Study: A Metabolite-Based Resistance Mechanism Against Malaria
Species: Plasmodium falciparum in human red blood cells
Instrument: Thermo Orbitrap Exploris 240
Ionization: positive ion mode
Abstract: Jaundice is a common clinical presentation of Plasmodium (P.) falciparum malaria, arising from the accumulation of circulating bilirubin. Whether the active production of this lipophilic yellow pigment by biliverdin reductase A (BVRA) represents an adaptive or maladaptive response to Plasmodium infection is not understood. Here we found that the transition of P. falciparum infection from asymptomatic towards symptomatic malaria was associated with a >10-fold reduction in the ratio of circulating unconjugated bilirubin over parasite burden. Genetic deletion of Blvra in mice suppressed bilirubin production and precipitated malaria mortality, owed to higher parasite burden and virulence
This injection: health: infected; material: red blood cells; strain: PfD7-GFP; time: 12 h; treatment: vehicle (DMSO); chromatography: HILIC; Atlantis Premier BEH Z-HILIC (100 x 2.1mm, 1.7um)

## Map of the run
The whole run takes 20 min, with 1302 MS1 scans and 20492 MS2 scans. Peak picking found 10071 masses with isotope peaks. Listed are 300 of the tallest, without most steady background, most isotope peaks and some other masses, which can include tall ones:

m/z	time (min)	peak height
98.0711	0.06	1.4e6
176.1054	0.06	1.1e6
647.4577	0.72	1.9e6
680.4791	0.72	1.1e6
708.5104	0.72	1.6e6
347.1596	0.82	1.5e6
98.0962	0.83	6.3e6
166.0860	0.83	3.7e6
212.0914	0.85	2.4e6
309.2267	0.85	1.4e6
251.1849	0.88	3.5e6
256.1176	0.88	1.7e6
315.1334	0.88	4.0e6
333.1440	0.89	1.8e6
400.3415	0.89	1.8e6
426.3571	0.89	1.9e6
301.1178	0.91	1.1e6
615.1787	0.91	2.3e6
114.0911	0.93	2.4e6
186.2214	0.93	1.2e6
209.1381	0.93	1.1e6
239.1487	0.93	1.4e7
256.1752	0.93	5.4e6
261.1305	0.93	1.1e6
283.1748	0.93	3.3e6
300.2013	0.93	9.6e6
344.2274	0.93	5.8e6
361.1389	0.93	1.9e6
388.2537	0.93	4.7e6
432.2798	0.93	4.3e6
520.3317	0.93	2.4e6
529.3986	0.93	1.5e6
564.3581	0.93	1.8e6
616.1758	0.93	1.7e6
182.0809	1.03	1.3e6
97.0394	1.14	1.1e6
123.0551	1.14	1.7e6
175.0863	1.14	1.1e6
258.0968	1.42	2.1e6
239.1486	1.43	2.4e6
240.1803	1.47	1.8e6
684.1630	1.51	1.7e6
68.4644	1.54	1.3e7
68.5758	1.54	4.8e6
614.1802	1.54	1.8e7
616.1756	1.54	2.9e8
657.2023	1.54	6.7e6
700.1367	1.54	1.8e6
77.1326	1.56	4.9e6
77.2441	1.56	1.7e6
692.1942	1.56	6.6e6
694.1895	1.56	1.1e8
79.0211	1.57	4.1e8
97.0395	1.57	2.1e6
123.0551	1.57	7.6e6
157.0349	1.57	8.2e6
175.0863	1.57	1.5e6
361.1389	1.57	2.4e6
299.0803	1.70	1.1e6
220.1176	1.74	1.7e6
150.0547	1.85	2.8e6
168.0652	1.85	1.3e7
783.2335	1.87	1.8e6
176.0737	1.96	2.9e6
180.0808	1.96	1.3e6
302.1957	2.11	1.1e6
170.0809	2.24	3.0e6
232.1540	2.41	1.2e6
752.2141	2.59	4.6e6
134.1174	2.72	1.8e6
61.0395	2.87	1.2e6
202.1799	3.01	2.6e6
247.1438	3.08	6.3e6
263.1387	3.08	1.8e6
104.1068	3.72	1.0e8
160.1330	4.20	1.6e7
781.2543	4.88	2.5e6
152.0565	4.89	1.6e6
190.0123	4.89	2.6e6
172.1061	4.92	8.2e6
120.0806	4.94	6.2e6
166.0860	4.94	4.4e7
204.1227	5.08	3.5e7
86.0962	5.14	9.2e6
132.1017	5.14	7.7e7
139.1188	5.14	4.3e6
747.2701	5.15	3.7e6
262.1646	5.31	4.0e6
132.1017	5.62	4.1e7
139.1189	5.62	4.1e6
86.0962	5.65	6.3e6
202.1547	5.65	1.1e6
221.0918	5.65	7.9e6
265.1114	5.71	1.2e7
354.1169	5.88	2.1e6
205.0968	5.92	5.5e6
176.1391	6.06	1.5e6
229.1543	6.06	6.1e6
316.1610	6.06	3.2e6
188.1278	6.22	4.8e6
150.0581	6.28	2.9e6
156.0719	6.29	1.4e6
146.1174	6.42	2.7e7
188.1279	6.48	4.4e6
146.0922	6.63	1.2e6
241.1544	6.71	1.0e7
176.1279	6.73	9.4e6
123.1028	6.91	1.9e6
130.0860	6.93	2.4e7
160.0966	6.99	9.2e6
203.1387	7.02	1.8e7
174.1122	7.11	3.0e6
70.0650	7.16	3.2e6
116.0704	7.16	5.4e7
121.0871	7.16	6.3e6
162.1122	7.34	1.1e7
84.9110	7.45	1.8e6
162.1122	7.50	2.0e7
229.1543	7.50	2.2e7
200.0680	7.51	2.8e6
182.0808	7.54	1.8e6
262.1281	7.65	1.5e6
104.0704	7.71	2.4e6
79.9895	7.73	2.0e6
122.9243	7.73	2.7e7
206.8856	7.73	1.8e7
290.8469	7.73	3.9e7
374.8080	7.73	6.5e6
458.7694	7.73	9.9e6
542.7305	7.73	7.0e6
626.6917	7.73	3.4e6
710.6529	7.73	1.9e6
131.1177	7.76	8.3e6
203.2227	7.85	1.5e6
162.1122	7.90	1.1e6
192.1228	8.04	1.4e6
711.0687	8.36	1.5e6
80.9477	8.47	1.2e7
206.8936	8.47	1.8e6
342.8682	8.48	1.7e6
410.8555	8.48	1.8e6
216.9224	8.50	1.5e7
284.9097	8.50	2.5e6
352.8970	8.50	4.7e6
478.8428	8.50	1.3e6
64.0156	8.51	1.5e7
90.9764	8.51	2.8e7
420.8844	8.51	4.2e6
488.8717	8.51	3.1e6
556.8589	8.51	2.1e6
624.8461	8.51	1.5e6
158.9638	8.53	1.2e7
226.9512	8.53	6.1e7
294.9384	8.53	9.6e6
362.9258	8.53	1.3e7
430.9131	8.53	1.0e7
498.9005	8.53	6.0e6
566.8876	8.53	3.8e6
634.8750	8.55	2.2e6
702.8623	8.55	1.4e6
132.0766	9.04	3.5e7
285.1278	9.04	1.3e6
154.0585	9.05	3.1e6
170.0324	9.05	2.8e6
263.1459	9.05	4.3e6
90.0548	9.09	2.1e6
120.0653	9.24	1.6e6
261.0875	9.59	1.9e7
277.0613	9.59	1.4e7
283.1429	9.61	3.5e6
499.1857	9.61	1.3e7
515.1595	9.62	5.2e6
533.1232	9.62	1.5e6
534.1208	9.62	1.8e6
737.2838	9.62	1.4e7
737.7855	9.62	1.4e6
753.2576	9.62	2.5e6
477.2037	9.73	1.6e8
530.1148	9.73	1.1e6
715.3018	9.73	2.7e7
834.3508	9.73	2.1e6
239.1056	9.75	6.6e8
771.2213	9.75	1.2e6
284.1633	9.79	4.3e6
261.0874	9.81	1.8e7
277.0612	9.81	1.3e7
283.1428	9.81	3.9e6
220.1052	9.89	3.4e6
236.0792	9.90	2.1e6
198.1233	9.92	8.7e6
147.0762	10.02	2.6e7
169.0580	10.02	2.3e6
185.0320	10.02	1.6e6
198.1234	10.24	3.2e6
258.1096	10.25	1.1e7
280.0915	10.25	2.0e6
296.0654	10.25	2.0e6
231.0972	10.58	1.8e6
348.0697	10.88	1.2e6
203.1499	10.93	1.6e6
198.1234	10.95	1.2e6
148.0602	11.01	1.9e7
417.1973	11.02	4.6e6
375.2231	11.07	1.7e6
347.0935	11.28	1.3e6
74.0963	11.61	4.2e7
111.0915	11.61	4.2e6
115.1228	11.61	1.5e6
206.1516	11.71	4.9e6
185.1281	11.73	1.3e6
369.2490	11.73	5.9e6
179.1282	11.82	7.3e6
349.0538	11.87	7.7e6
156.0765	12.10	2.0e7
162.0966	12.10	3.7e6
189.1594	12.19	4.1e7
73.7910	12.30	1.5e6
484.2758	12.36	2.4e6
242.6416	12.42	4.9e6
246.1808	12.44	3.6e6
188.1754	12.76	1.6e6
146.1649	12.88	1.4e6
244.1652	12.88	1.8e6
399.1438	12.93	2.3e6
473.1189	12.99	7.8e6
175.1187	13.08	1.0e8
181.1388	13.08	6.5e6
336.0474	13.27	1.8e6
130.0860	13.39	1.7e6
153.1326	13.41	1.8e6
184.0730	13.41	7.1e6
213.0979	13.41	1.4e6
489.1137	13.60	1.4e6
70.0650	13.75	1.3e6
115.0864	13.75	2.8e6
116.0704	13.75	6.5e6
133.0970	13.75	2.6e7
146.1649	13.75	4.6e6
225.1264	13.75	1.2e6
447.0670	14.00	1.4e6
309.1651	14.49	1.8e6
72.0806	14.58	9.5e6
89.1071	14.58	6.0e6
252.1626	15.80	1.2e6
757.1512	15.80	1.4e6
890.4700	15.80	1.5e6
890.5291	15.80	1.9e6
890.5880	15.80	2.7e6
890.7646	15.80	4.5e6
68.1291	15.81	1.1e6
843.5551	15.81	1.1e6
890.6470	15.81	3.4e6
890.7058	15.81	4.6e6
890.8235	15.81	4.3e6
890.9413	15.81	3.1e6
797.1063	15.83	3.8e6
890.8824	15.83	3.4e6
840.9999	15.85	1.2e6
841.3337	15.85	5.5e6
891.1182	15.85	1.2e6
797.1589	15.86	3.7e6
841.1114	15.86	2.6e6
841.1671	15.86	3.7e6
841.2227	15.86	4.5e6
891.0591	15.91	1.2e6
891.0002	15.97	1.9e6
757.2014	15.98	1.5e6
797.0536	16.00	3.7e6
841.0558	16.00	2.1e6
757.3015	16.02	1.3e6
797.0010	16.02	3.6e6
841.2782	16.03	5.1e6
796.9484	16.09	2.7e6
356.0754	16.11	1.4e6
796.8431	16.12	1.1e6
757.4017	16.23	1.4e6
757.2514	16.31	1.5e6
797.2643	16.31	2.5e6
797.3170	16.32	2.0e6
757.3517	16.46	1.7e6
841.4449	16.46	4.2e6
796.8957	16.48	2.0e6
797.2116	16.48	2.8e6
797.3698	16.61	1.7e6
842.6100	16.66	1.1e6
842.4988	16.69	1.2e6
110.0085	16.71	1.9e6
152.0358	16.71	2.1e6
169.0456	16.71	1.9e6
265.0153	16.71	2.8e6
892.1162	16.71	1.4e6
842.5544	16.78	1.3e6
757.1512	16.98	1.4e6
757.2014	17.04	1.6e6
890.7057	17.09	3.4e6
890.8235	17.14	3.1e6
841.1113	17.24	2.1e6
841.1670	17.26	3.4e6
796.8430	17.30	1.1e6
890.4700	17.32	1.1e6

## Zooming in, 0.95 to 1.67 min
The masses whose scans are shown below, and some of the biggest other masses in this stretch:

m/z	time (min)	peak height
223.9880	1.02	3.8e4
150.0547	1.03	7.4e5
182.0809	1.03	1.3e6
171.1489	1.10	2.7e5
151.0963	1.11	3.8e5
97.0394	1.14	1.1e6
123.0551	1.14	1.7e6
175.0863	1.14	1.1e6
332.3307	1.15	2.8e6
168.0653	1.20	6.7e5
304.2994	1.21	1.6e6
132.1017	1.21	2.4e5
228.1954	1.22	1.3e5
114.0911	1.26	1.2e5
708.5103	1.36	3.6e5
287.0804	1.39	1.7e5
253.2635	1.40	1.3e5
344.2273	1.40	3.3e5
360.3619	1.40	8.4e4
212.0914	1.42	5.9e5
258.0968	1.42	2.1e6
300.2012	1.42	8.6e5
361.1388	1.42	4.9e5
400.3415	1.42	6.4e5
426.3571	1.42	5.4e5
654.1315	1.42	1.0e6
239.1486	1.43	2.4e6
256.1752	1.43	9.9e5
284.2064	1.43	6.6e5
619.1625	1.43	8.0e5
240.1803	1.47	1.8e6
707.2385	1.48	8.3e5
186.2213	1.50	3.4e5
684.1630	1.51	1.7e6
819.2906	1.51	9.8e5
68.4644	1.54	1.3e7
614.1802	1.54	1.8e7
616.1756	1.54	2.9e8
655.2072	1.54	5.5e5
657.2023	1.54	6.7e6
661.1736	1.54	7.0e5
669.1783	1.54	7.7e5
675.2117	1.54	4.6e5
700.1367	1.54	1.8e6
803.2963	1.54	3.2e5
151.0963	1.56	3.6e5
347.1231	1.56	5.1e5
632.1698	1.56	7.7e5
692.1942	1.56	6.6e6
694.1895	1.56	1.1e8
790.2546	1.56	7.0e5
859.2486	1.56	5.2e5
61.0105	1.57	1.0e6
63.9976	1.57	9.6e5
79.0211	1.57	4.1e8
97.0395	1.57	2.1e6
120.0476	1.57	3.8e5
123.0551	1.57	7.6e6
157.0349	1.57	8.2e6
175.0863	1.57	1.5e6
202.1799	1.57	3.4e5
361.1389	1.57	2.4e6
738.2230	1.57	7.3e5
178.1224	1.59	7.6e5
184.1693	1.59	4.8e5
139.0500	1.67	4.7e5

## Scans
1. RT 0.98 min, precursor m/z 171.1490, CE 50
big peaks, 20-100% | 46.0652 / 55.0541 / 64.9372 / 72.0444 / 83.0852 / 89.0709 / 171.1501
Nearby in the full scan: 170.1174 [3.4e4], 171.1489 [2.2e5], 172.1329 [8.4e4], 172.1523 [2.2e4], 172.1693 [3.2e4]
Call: C9H18N2O, seen as [M+H]+; assigned to 3-Cyclohexyl-1,1-dimethylurea, CN(C)C(=O)NC1CCCCC1. Likely class: Organic carbonic acids and derivatives.
Fragment ions:
171.1501 C9H19N2O+ (precursor)
89.0709 C3H9N2O+
83.0852 C6H11+ (piece *C1CCCCC1)
72.0444 C3H6NO+
55.0541 C4H7+
46.0652 C2H8N+
Structure candidates for C9H18N2O [M+H]+, most likely first:
3-Cyclohexyl-1,1-dimethylurea, CN(C)C(=O)NC1CCCCC1 (92%)
something else (8%)

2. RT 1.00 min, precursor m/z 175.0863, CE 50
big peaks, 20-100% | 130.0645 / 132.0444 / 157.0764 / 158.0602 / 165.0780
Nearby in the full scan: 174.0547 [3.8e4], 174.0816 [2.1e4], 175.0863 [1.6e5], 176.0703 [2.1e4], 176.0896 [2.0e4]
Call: Likely formula C10H10N2O ([M+H]+, ion C10H11N2O+).
Fragment ions:
158.0602 C10H8NO+
157.0764 C10H9N2+
132.0444 C8H6NO+
130.0645 C9H8N+
Structure candidates for C10H10N2O [M+H]+, most likely first:
indole-3-acetamide, NC(=O)Cc1c[nH]c2ccccc12 (11%)
something else (89%)

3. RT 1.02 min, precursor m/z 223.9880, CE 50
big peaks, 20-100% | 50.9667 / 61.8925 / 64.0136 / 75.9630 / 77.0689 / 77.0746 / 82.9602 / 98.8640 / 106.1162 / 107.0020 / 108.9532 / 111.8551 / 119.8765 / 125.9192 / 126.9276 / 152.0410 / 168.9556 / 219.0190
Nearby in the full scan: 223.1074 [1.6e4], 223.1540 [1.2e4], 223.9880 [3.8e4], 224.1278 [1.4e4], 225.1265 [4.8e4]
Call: Reads as inorganic or metal-containing ion.

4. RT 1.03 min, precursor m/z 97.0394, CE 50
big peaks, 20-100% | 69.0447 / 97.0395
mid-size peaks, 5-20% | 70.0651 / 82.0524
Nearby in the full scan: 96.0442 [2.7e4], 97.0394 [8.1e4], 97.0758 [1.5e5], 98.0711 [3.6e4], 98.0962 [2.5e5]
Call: Likely formula C4H4N2O ([M+H]+, ion C4H5N2O+).
Fragment ions:
97.0395 C4H5N2O+ (precursor)
69.0447 C3H5N2+

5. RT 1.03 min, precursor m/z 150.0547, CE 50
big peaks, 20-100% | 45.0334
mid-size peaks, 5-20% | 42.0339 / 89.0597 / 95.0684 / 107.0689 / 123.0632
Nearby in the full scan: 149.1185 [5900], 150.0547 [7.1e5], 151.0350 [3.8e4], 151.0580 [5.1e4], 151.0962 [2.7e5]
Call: Ion formula C8H8NO2+; adduct and structure open.
Fragment ions:
45.0334 C2H5O+
42.0339 C2H4N+

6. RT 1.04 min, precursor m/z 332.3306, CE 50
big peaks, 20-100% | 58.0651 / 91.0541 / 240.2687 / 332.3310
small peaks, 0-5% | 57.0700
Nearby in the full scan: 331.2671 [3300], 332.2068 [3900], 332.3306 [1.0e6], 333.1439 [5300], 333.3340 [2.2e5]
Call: Ion formula C23H42N+; adduct and structure open. Likely class: Benzene and substituted derivatives.
Fragment ions:
332.3310 C23H42N+ (precursor)
240.2687 C16H34N+
91.0541 C7H7+
58.0651 C3H8N+

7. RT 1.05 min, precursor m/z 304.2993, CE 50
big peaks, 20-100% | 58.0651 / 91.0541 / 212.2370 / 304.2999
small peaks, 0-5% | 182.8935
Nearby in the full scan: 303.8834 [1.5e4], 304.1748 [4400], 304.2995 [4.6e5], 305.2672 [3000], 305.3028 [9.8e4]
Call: [M]+ of C21H38N: Benzododecinium, CCCCCCCCCCCC[N+](C)(C)Cc1ccccc1, or an isomer much like it. Likely class: Benzene and substituted derivatives.
Fragment ions:
304.2999 C21H38N+ (precursor)
212.2370 C14H30N+
91.0541 C7H7+
58.0651 C3H8N+

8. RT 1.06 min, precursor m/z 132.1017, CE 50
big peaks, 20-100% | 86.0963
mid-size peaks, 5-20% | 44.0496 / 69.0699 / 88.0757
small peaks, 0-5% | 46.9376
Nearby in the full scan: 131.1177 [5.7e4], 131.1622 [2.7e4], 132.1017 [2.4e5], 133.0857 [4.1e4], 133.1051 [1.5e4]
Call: Likely formula C6H13NO2 ([M+H]+, ion C6H14NO2+).
Fragment ions:
88.0757 C4H10NO+
86.0963 C5H12N+
69.0699 C5H9+
44.0496 C2H6N+

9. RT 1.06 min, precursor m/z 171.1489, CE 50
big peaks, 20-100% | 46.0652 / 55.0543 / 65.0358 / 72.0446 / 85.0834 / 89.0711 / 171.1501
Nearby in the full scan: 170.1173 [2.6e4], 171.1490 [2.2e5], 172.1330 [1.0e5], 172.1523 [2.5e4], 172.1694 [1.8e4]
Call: C9H18N2O, seen as [M+H]+; assigned to 3-Cyclohexyl-1,1-dimethylurea, CN(C)C(=O)NC1CCCCC1. Likely class: Organic carbonic acids and derivatives.
Fragment ions:
171.1501 C9H19N2O+ (precursor)
89.0711 C3H9N2O+
72.0446 C3H6NO+
55.0543 C4H7+
46.0652 C2H8N+
Structure candidates for C9H18N2O [M+H]+, most likely first:
3-Cyclohexyl-1,1-dimethylurea, CN(C)C(=O)NC1CCCCC1 (90%)
something else (10%)

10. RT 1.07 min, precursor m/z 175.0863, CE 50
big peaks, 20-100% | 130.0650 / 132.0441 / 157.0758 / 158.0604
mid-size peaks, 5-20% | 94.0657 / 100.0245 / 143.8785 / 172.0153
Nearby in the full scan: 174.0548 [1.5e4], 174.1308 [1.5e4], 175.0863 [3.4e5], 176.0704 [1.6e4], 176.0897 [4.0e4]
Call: Likely formula C10H10N2O ([M+H]+, ion C10H11N2O+).
Fragment ions:
158.0604 C10H8NO+
157.0758 C10H9N2+
132.0441 C8H6NO+
130.0650 C9H8N+
94.0657 C6H8N+

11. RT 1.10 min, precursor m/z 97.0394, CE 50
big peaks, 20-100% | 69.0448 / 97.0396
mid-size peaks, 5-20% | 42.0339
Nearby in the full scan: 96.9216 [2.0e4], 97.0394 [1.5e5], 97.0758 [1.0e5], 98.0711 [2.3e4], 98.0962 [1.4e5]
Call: Likely formula C4H4N2O ([M+H]+, ion C4H5N2O+).
Fragment ions:
97.0396 C4H5N2O+ (precursor)
69.0448 C3H5N2+
42.0339 C2H4N+
Structure candidates for C4H4N2O [M+H]+, most likely first:
1H-imidazole-5-carbaldehyde, O=Cc1cnc[nH]1 (49%)
something else (51%)

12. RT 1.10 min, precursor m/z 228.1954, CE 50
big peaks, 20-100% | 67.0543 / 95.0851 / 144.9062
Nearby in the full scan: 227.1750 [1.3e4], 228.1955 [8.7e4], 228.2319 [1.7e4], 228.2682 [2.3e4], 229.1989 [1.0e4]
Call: Ion formula C13H26NO2+; adduct and structure open.
Fragment ions:
95.0851 C7H11+
67.0543 C5H7+

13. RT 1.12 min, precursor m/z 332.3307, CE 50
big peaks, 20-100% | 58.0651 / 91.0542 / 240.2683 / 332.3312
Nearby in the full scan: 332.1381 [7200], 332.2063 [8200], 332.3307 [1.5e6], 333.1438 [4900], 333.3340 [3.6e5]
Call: Ion formula C23H42N+; adduct and structure open. Likely class: Benzene and substituted derivatives.
Fragment ions:
332.3312 C23H42N+ (precursor)
240.2683 C16H34N+
91.0542 C7H7+
58.0651 C3H8N+

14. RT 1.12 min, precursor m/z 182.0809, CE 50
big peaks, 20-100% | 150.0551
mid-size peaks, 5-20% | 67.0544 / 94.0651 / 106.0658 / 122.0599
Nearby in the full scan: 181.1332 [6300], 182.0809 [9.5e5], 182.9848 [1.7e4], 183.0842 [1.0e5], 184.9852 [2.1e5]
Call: Likely formula C9H11NO3 ([M+H]+, ion C9H12NO3+).
Fragment ions:
150.0551 C8H8NO2+
122.0599 C7H8NO+
106.0658 C7H8N+
94.0651 C6H8N+
67.0544 C5H7+
Structure candidates for C9H11NO3 [M+H]+, most likely first:
3-hydroxy-5-(methoxymethyl)-2-methylpyridine-4-carbaldehyde, COCc1cnc(C)c(O)c1C=O (13%)
1-methoxy-6-methyl-1,3-dihydrofuro[3,4-c]pyridin-7-ol, COC1OCc2cnc(C)c(O)c21 (7%)
something else (80%)

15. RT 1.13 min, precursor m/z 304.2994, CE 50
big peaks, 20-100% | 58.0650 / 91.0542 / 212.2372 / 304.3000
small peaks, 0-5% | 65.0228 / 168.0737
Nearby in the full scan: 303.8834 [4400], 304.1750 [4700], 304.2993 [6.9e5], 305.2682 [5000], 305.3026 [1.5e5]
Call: Ion formula C21H38N+; adduct and structure open. Likely class: Benzene and substituted derivatives.
Fragment ions:
304.3000 C21H38N+ (precursor)
212.2372 C14H30N+
91.0542 C7H7+
58.0650 C3H8N+

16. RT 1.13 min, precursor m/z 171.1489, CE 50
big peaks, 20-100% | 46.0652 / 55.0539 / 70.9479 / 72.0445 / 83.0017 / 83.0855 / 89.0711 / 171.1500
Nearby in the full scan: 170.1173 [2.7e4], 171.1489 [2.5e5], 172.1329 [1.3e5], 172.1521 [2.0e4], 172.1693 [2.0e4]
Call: C9H18N2O, seen as [M+H]+; assigned to 3-Cyclohexyl-1,1-dimethylurea, CN(C)C(=O)NC1CCCCC1. Likely class: Organic carbonic acids and derivatives.
Fragment ions:
171.1500 C9H19N2O+ (precursor)
89.0711 C3H9N2O+
83.0855 C6H11+ (piece *C1CCCCC1)
72.0445 C3H6NO+
55.0539 C4H7+
46.0652 C2H8N+
Structure candidates for C9H18N2O [M+H]+, most likely first:
3-Cyclohexyl-1,1-dimethylurea, CN(C)C(=O)NC1CCCCC1 (92%)
something else (8%)

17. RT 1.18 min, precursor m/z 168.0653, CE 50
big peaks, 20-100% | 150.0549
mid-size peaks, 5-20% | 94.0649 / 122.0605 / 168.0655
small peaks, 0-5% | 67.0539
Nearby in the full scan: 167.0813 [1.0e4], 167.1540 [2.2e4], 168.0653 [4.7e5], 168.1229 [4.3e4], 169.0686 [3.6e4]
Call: Likely formula C8H9NO3 ([M+H]+, ion C8H10NO3+). Likely class: Pyridines and derivatives.
Fragment ions:
168.0655 C8H10NO3+ (precursor)
150.0549 C8H8NO2+
122.0605 C7H8NO+
94.0649 C6H8N+
67.0539 C5H7+
Structure candidates for C8H9NO3 [M+H]+, most likely first:
Pyridoxal, Cc1ncc(CO)c(C=O)c1O (15%)
something else (85%)

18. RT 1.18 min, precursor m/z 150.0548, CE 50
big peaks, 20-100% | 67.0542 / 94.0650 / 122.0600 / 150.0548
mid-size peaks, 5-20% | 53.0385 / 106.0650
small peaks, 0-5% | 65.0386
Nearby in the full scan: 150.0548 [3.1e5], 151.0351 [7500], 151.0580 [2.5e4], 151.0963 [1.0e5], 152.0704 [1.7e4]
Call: Appears at about the same time as scan 14, whose fragments include this mass, so it may be a piece broken off in the ion source. From this scan alone: Ion formula C8H8NO2+; adduct and structure open. Likely class: Pyridines and derivatives.
Fragment ions:
150.0548 C8H8NO2+ (precursor)
122.0600 C7H8NO+
106.0650 C7H8N+
94.0650 C6H8N+
67.0542 C5H7+
65.0386 C5H5+
53.0385 C4H5+

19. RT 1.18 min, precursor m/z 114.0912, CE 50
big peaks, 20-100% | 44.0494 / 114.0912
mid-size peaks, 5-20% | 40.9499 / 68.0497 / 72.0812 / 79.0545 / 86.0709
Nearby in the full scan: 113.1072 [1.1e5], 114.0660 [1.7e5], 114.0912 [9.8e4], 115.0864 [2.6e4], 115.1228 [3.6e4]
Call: Ion formula C6H12NO+; adduct and structure open.
Fragment ions:
114.0912 C6H12NO+ (precursor)
79.0545 C6H7+
72.0812 C4H10N+
68.0497 C4H6N+
44.0494 C2H6N+

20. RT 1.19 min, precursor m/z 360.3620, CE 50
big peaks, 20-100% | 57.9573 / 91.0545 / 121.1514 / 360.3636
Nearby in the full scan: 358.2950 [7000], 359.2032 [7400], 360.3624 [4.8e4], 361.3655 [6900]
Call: Ion formula C25H46N+; adduct and structure open. Likely class: Benzene and substituted derivatives.
Fragment ions:
360.3636 C25H46N+ (precursor)
91.0545 C7H7+

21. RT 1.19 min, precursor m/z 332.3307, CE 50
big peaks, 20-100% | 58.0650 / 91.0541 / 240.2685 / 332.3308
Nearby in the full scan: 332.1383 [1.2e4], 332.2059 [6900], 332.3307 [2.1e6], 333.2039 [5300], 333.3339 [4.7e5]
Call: [M]+ of C23H42N: Benzyl-dimethyl-tetradecylammonium, CCCCCCCCCCCCCC[N+](C)(C)Cc1ccccc1, or an isomer much like it. Likely class: Benzene and substituted derivatives.
Fragment ions:
332.3308 C23H42N+ (precursor)
240.2685 C16H34N+
91.0541 C7H7+
58.0650 C3H8N+

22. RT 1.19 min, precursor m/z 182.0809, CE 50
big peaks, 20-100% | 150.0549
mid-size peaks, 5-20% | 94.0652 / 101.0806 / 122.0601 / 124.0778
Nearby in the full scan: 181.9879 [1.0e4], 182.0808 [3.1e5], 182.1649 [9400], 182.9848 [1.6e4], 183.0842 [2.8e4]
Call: Likely formula C9H11NO3 ([M+H]+, ion C9H12NO3+).
Fragment ions:
150.0549 C8H8NO2+
122.0601 C7H8NO+
94.0652 C6H8N+
Structure candidates for C9H11NO3 [M+H]+, most likely first:
3-hydroxy-5-(methoxymethyl)-2-methylpyridine-4-carbaldehyde, COCc1cnc(C)c(O)c1C=O (13%)
1-methoxy-6-methyl-1,3-dihydrofuro[3,4-c]pyridin-7-ol, COC1OCc2cnc(C)c(O)c21 (7%)
something else (80%)

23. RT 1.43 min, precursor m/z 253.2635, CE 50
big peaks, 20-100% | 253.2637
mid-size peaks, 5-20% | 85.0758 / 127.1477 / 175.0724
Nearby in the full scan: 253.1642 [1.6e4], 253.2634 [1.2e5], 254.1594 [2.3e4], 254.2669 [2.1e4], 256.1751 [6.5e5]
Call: Ion formula C16H33N2+; adduct and structure open.
Fragment ions:
253.2637 C16H33N2+ (precursor)
127.1477 C9H19+
85.0758 C4H9N2+

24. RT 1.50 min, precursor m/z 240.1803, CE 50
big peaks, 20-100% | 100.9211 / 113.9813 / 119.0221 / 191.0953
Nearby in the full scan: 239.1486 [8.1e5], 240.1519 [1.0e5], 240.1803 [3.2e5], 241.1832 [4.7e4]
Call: Tentative composition C10H26NO5+. This scan alone may not settle the call. Much of the strong signal is not assigned to this ion.

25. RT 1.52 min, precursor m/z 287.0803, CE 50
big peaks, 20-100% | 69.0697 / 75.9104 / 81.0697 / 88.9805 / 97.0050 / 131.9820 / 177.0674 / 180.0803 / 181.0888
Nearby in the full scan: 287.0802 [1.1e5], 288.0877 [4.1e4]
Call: Tentative composition C9H21O6P2+.
Fragment ions:
177.0674 C7H14O3P+
97.0050 CH6O3P+
81.0697 C6H9+
69.0697 C5H9+
Structure candidates for C9H20O6P2 [M+H]+, most likely first:
CCC1(COP(C)(=O)OC)COP(C)(=O)OC1 (36%)
something else (64%)

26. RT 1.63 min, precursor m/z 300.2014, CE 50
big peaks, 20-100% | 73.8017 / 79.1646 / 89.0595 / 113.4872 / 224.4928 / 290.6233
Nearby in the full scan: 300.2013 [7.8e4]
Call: Ion formula C12H30NO7+; adduct and structure open. This scan alone may not settle the call. Much of the strong signal is not assigned to this ion.

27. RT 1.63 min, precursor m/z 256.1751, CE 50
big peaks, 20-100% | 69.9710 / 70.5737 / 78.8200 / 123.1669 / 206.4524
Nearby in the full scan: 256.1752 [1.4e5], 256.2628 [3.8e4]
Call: Tentative composition C10H26NO6+. This scan alone may not settle the call. Much of the strong signal is not assigned to this ion.

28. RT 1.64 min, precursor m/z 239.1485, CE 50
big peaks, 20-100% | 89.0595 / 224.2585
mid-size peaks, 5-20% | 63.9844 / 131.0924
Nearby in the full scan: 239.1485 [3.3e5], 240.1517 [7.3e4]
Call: Tentatively pentaethylene glycol, OCCOCCOCCOCCOCCO (C10H22O6, [M+H]+).
Fragment ions:
89.0595 C4H9O2+
Structure candidates for C10H22O6 [M+H]+, most likely first:
pentaethylene glycol, OCCOCCOCCOCCOCCO (52%)
something else (48%)

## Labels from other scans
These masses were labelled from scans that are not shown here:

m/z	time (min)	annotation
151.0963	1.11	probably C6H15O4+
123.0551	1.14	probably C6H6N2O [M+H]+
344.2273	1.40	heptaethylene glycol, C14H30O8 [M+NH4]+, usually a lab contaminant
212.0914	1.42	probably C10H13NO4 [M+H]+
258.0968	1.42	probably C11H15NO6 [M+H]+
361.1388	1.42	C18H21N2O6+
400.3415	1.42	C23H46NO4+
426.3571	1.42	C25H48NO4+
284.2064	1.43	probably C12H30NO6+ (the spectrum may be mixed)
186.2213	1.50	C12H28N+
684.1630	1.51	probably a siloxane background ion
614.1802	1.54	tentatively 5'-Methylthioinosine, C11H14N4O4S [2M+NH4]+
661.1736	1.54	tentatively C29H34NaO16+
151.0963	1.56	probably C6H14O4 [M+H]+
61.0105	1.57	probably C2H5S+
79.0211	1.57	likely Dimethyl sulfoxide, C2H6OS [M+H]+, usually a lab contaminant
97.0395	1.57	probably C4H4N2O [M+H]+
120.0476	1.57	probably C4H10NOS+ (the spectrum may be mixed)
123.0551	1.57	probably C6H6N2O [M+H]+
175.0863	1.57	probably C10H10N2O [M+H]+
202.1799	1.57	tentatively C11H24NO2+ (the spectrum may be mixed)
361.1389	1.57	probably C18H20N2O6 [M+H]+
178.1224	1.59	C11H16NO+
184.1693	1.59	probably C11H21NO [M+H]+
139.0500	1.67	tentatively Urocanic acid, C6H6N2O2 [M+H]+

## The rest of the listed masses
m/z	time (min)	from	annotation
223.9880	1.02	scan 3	probably an inorganic or metal-containing ion
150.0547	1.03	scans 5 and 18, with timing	C8H8NO2+, probably an in-source fragment of the molecule that gives 182.0809 (C9H11NO3)
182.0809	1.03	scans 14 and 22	probably C9H11NO3 [M+H]+
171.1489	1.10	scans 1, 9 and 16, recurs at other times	3-Cyclohexyl-1,1-dimethylurea, C9H18N2O [M+H]+ (perhaps background, or a peak's tail)
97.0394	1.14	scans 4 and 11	probably C4H4N2O [M+H]+
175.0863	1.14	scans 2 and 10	probably C10H10N2O [M+H]+
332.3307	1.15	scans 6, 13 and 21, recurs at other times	Benzyl-dimethyl-tetradecylammonium or an isomer, C23H42N [M]+, usually a lab contaminant (perhaps background, or a peak's tail)
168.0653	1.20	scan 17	probably C8H9NO3 [M+H]+
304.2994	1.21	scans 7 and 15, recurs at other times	Benzododecinium or an isomer, C21H38N [M]+, usually a lab contaminant (perhaps background, or a peak's tail)
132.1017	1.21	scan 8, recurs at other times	probably C6H13NO2 [M+H]+ (perhaps background, or a peak's tail)
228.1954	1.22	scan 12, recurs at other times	C13H26NO2+ (perhaps background, or a peak's tail)
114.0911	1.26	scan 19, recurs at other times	C6H12NO+ (perhaps background, or a peak's tail)
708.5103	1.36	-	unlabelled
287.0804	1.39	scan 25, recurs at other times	tentatively C9H21O6P2+ (perhaps background, or a peak's tail)
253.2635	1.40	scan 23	C16H33N2+
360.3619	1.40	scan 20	C25H46N+
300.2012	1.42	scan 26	probably C12H30NO7+ (the spectrum may be mixed), in a PEG-type series, so probably a contaminant
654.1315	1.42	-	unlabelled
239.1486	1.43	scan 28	tentatively pentaethylene glycol, C10H22O6 [M+H]+, usually a lab contaminant
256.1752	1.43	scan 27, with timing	probably [M+NH4]+ of the molecule that gives 239.1486 (tentatively pentaethylene glycol), usually a lab contaminant
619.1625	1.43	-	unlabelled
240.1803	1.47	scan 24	tentatively C10H26NO5+ (the spectrum may be mixed)
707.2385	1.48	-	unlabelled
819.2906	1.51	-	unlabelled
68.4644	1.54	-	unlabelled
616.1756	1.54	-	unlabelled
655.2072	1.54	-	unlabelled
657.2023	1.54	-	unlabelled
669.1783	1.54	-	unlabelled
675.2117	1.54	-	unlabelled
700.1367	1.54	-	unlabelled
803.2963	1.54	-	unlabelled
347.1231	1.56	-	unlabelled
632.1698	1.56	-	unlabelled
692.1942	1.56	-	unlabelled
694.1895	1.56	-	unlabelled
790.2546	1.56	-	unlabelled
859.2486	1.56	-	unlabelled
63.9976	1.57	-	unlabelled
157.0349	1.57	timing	probably [2M+H]+ of the molecule that gives 79.0211 (likely Dimethyl sulfoxide), usually a lab contaminant
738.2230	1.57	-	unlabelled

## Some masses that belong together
- At 1.03 min, 2 masses probably come from one molecule, C9H11NO3: 182.0809 [M+H]+ and 150.0547 fragment.
- At 1.43 min, 2 masses probably come from one molecule, tentatively pentaethylene glycol (C10H22O6), usually a lab contaminant: 239.1486 [M+H]+ and 256.1752 [M+NH4]+.
- At 1.57 min, 2 masses probably come from one molecule, likely Dimethyl sulfoxide (C2H6OS), usually a lab contaminant: 79.0211 [M+H]+ and 157.0349 [2M+H]+.